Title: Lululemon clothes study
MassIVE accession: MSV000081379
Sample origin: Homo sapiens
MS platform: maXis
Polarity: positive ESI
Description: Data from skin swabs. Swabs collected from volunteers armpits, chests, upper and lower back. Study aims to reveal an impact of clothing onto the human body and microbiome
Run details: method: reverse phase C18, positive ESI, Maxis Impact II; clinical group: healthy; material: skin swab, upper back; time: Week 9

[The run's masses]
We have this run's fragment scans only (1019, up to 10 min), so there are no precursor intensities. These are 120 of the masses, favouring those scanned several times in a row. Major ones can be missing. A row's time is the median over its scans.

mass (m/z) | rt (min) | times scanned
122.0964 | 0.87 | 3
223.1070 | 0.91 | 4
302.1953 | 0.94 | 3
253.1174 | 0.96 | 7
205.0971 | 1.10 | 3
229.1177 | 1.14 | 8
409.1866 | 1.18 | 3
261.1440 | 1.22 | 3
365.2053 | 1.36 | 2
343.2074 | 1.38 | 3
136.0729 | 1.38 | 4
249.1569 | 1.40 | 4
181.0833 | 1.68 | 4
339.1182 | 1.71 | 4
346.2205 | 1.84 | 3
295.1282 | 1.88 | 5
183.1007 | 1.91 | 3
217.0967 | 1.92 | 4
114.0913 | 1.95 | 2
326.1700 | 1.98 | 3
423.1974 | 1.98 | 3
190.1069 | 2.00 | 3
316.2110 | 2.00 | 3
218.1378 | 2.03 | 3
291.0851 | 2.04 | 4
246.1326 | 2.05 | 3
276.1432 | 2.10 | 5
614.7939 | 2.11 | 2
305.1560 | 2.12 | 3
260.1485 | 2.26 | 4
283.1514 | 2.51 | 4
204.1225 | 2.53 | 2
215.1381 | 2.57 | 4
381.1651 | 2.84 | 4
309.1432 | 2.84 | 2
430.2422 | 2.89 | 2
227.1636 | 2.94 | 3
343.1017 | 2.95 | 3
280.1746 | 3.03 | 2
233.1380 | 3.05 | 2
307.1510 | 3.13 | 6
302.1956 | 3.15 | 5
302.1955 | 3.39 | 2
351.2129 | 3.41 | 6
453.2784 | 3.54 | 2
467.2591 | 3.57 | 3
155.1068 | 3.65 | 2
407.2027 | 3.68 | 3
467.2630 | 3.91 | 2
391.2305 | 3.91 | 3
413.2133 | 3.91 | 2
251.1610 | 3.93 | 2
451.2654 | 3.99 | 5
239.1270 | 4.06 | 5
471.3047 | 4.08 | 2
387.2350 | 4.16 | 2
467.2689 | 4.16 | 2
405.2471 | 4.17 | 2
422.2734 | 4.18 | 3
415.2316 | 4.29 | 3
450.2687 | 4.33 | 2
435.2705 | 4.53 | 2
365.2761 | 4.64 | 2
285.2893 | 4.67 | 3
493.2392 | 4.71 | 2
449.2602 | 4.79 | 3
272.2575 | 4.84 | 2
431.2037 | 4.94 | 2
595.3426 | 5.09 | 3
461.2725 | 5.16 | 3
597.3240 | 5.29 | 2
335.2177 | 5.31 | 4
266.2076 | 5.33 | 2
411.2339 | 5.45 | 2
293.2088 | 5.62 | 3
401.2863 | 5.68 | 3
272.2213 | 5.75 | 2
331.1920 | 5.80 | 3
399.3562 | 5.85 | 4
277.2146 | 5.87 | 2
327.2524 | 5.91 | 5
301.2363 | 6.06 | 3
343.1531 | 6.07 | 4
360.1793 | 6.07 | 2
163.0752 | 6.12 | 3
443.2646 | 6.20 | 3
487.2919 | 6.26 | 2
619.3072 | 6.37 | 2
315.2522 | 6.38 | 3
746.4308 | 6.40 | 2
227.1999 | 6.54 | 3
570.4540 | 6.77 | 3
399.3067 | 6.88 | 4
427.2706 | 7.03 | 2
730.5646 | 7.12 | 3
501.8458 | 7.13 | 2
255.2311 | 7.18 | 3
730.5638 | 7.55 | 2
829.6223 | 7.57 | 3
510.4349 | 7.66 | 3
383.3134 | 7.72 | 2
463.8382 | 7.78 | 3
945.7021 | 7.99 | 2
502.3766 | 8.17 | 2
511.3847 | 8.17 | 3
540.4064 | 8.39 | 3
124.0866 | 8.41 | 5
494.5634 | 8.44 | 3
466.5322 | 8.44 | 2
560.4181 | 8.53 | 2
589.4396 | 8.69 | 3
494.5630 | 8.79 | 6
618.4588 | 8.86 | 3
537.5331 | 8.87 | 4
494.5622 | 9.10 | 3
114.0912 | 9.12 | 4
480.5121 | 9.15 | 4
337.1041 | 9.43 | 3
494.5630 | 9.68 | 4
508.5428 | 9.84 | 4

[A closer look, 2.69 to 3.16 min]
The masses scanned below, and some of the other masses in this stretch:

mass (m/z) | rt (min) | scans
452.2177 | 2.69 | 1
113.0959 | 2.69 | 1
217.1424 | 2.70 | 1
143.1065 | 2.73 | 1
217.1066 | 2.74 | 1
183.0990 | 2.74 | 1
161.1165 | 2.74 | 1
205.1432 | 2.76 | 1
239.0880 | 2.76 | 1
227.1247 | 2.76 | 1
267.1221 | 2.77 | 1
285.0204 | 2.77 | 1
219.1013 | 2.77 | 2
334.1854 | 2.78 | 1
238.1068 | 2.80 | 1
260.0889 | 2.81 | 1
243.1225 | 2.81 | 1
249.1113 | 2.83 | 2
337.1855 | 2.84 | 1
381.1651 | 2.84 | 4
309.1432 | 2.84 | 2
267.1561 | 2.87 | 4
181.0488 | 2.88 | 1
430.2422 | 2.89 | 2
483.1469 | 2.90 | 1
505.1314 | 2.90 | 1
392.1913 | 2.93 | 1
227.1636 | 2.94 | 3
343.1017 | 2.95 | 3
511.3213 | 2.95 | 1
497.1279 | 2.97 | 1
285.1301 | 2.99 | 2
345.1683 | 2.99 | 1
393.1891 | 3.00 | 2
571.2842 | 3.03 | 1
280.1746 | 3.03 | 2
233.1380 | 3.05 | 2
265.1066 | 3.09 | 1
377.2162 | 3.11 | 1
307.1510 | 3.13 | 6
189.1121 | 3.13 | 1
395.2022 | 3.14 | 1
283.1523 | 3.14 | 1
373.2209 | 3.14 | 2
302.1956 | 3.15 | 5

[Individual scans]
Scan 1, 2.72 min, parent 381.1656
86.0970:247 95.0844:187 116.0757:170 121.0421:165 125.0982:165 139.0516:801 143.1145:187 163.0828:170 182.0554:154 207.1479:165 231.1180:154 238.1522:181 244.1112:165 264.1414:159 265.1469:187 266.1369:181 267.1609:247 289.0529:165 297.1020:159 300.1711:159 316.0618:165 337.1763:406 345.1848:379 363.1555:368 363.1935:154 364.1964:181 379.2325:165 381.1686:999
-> Precursor loses H2O to 363.1555, CO2 to 337.1763. By mass alone: 86.0970 C5H12N+.

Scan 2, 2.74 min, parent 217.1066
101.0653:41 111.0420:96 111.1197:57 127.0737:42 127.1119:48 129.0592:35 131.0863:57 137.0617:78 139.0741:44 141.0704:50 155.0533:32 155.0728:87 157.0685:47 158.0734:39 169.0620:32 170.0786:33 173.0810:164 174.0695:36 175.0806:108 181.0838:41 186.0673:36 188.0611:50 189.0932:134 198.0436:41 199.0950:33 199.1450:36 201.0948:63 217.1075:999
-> Tentative composition C9H14N4NaO+. This scan alone may not settle the call.

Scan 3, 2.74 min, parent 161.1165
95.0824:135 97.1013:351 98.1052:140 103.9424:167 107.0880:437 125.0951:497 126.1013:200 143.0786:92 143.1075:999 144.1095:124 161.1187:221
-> Likely formula C8H16O3 ([M+H]+, ion C8H17O3+). This scan alone may not settle the call. Confidence 0.92.
Possible structures for C8H16O3 [M+H]+ (probability): 3-Hydroxyoctanoic acid, CCCCCC(O)CC(=O)O (23%); 8-Hydroxyoctanoic acid, O=C(O)CCCCCCCO (16%); 7-Hydroxyoctanoic acid, CC(O)CCCCCC(=O)O (9%); something else (52%)

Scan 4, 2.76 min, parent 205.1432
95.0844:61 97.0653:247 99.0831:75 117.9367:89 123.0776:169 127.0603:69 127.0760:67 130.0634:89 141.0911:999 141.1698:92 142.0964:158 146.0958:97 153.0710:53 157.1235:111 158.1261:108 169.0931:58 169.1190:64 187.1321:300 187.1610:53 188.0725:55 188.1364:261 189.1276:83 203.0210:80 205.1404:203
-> Likely formula C10H20O4 ([M+H]+, ion C10H21O4+). This scan alone may not settle the call. Confidence 0.91.

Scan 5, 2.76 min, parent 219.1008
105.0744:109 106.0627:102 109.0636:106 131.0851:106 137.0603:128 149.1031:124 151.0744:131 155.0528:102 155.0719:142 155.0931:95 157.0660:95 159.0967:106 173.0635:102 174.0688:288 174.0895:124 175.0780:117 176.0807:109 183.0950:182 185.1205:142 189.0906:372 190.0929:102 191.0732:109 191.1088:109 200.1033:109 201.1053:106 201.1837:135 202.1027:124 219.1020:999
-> Tentative composition C13H15O3+.

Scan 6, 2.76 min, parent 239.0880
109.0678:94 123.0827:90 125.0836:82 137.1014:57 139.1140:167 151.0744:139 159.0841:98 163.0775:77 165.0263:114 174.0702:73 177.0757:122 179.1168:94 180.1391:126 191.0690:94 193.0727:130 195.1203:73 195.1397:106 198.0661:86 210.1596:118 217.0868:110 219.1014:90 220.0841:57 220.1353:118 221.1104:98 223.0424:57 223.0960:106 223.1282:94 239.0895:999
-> Tentative composition C10H16NaO5+. Another ion of the same compound would help confirm this.

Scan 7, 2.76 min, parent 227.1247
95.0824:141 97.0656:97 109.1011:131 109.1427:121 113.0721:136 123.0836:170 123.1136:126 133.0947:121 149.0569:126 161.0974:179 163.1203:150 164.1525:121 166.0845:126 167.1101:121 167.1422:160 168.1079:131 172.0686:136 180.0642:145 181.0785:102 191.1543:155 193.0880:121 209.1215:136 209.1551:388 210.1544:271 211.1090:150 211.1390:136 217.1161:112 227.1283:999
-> Elutes with scan 4, and the two masses fit one molecule, C10H20O4, as [M+H]+ there and [M+Na]+ here. Going by this scan only: Precursor loses C5H8O4 to 95.0824. By mass alone: 113.0721 C5H9N2O+.

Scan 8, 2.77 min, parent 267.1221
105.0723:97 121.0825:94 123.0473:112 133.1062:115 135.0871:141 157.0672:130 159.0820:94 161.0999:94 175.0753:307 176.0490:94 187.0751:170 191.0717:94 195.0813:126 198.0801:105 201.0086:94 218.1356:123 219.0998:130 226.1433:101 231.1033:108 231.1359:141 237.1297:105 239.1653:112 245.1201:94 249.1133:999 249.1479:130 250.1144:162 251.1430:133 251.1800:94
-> Tentative composition C14H19O5+. Confidence 0.88.

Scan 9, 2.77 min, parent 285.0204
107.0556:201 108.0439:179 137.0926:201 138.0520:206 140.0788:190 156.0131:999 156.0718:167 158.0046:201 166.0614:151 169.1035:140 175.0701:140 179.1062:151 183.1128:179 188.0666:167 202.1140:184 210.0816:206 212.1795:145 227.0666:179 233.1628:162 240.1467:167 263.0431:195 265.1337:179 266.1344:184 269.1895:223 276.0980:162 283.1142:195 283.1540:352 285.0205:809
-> [M+H]+ of C10H9ClN4O2S; best candidate, uncertain: Sulfachloropyridazine, Nc1ccc(S(=O)(=O)Nc2ccc(Cl)nn2)cc1. Much of the strong signal is not assigned to this ion.

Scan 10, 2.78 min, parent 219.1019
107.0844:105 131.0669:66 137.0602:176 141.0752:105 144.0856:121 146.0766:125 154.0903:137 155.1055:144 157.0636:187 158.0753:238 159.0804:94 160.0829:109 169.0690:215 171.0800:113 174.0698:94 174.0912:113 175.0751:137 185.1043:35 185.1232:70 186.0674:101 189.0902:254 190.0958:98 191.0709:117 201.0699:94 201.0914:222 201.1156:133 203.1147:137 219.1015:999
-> Ion formula C13H15O3+; adduct and structure open.

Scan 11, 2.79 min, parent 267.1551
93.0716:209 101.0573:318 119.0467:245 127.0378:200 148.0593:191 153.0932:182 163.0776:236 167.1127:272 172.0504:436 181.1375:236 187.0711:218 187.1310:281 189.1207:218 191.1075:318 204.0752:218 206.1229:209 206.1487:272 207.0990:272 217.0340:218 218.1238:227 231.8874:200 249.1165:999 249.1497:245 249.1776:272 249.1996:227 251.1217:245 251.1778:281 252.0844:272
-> Tentative composition C13H24NaO4+. This scan alone may not settle the call. Much of the strong signal is not assigned to this ion.

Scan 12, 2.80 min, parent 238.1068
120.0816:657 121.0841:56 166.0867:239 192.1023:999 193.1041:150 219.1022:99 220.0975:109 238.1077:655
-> Ion formula C12H16NO4+; adduct and structure open. Confidence 1.00. Class: Carboxylic acids and derivatives.

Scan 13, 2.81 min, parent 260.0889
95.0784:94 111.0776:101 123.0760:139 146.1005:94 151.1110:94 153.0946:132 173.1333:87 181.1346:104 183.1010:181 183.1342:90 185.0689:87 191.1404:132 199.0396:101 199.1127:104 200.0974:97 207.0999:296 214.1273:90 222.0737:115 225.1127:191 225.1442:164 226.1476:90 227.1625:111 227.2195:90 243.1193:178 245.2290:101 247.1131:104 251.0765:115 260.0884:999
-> Tentative composition C12H15NNaO4+. Another ion of the same compound would help confirm this.

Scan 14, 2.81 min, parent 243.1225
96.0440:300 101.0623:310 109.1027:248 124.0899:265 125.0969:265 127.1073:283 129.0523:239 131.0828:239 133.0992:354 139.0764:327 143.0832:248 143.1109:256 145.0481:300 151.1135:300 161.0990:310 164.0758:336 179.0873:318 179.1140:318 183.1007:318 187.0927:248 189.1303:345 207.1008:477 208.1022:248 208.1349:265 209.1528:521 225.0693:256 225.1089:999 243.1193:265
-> Precursor loses 2 H2O to 207.1008, C2H4O2 to 183.1007. By mass alone: 151.1135 C10H15O+, 109.1027 C8H13+.

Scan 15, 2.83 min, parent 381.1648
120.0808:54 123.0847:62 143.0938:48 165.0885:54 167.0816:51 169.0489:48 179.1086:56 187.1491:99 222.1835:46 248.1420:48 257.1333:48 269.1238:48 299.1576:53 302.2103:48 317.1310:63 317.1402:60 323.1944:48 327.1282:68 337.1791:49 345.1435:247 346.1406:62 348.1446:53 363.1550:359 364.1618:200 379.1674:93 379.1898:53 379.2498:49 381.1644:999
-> Candidate ion formulas, none certain: C18H25N2O7+, score 0.45. Precursor loses H2O to 363.1550, 2 H2O to 345.1435.

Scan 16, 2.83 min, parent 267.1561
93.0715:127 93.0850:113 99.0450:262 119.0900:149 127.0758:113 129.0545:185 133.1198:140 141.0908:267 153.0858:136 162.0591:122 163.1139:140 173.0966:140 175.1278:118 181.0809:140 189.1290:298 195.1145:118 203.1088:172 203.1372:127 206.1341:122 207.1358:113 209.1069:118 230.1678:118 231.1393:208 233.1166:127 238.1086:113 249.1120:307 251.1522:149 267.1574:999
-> Tentative composition C15H23O4+. This scan alone may not settle the call.

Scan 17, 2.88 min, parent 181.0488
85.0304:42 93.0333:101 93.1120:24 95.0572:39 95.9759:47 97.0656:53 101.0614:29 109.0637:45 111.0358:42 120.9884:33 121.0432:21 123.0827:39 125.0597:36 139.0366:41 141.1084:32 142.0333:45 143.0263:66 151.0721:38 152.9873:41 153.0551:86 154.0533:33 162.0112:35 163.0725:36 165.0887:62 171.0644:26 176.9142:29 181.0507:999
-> Tentative composition C9H9O4+.

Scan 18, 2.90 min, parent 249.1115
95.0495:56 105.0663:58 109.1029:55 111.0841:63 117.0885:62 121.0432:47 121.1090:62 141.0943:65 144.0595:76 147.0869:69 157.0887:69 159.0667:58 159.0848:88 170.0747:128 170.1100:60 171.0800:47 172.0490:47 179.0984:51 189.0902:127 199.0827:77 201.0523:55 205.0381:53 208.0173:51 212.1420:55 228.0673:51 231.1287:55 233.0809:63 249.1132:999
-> Ion formula C14H17O4+; adduct and structure open. This scan alone may not settle the call.

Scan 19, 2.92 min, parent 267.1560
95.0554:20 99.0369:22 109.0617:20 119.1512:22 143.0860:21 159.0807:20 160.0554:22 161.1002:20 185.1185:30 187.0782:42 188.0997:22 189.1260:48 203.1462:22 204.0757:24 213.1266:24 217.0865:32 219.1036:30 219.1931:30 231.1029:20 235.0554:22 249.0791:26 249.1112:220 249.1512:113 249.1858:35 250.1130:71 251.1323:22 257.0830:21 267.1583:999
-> Tentative composition C15H23O4+. This scan alone may not settle the call.

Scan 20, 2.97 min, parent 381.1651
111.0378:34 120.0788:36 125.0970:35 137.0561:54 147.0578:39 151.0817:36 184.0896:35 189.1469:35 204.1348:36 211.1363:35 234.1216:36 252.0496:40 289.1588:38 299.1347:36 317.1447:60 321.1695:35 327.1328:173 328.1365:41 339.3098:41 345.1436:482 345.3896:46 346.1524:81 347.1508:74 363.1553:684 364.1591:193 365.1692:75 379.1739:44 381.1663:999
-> Candidate ion formulas, none certain: C18H25N2O7+, score 0.75. Top candidate: [M+H]+ of C18H24N2O7. Precursor loses H2O to 363.1553, 2 H2O to 345.1436, 3 H2O to 327.1328.

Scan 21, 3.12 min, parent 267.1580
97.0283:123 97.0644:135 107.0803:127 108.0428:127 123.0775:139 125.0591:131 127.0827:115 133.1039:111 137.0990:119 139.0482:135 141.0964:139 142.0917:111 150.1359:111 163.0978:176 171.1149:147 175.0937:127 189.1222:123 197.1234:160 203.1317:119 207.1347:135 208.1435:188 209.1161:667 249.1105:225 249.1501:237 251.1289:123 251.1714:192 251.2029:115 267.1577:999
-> Tentative composition C15H23O4+.

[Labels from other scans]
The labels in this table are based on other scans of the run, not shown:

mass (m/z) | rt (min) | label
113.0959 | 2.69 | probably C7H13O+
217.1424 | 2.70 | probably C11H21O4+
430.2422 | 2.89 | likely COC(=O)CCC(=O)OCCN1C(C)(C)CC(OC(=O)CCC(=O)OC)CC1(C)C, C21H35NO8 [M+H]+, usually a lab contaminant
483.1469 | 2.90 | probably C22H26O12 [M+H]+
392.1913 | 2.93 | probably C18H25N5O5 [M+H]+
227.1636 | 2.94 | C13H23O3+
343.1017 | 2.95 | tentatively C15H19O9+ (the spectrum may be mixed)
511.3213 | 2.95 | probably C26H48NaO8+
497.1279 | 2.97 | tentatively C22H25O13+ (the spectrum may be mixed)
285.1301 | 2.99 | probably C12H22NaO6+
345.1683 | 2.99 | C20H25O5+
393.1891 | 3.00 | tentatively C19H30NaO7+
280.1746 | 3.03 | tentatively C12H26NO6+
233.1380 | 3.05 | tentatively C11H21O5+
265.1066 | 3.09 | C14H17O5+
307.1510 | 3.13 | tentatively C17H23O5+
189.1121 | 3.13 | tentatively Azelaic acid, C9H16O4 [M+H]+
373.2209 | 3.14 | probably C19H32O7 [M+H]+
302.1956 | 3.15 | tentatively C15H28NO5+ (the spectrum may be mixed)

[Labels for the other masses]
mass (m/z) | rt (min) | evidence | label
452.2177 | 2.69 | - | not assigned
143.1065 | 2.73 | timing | probably [M+H-H2O]+ of the molecule that gives 161.1165 (C8H16O3)
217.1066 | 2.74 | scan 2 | tentatively C9H14N4NaO+
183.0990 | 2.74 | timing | probably [M+Na]+ of the molecule that gives 161.1165 (C8H16O3)
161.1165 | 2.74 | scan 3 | probably C8H16O3 [M+H]+
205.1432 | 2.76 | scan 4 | probably C10H20O4 [M+H]+
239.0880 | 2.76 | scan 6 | tentatively C10H16NaO5+
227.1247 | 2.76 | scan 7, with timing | probably [M+Na]+ of the molecule that gives 205.1432 (C10H20O4)
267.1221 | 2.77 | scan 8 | tentatively C14H19O5+
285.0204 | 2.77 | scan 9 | tentatively Sulfachloropyridazine, C10H9ClN4O2S [M+H]+ (the spectrum may be mixed), often an added standard
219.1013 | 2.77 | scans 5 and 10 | tentatively C13H15O3+
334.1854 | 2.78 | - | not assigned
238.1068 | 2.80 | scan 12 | C12H16NO4+
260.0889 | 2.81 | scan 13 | tentatively C12H15NNaO4+
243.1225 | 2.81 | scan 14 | not assigned
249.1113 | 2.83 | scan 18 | probably C14H17O4+
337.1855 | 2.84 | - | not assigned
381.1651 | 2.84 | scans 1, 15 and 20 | not assigned
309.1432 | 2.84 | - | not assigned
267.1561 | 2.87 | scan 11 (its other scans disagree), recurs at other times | tentatively C13H24NaO4+ (the spectrum may be mixed) (perhaps background, or a peak's tail)
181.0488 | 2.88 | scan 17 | tentatively C9H9O4+
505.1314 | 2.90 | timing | probably [M+Na]+ of the molecule that gives 483.1469 (C22H26O12)
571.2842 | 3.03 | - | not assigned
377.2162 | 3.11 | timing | probably [2M+H]+ of the molecule that gives 189.1121 (tentatively Azelaic acid)
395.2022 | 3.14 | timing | probably [M+Na]+ of the molecule that gives 373.2209 (C19H32O7)
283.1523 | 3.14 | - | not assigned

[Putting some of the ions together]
- At 2.74 min, 3 masses probably come from one molecule, C8H16O3: 161.1165 [M+H]+, 183.0990 [M+Na]+ and 143.1065 [M+H-H2O]+.
- At 2.76 min, 2 masses probably come from one molecule, C10H20O4: 205.1432 [M+H]+ and 227.1247 [M+Na]+.
- At 2.90 min, 2 masses probably come from one molecule, C22H26O12: 483.1469 [M+H]+ and 505.1314 [M+Na]+.
- At 3.13 min, 2 masses probably come from one molecule, tentatively Azelaic acid (C9H16O4): 189.1121 [M+H]+ and 377.2162 [2M+H]+.
- At 3.14 min, 2 masses probably come from one molecule, C19H32O7: 373.2209 [M+H]+ and 395.2022 [M+Na]+.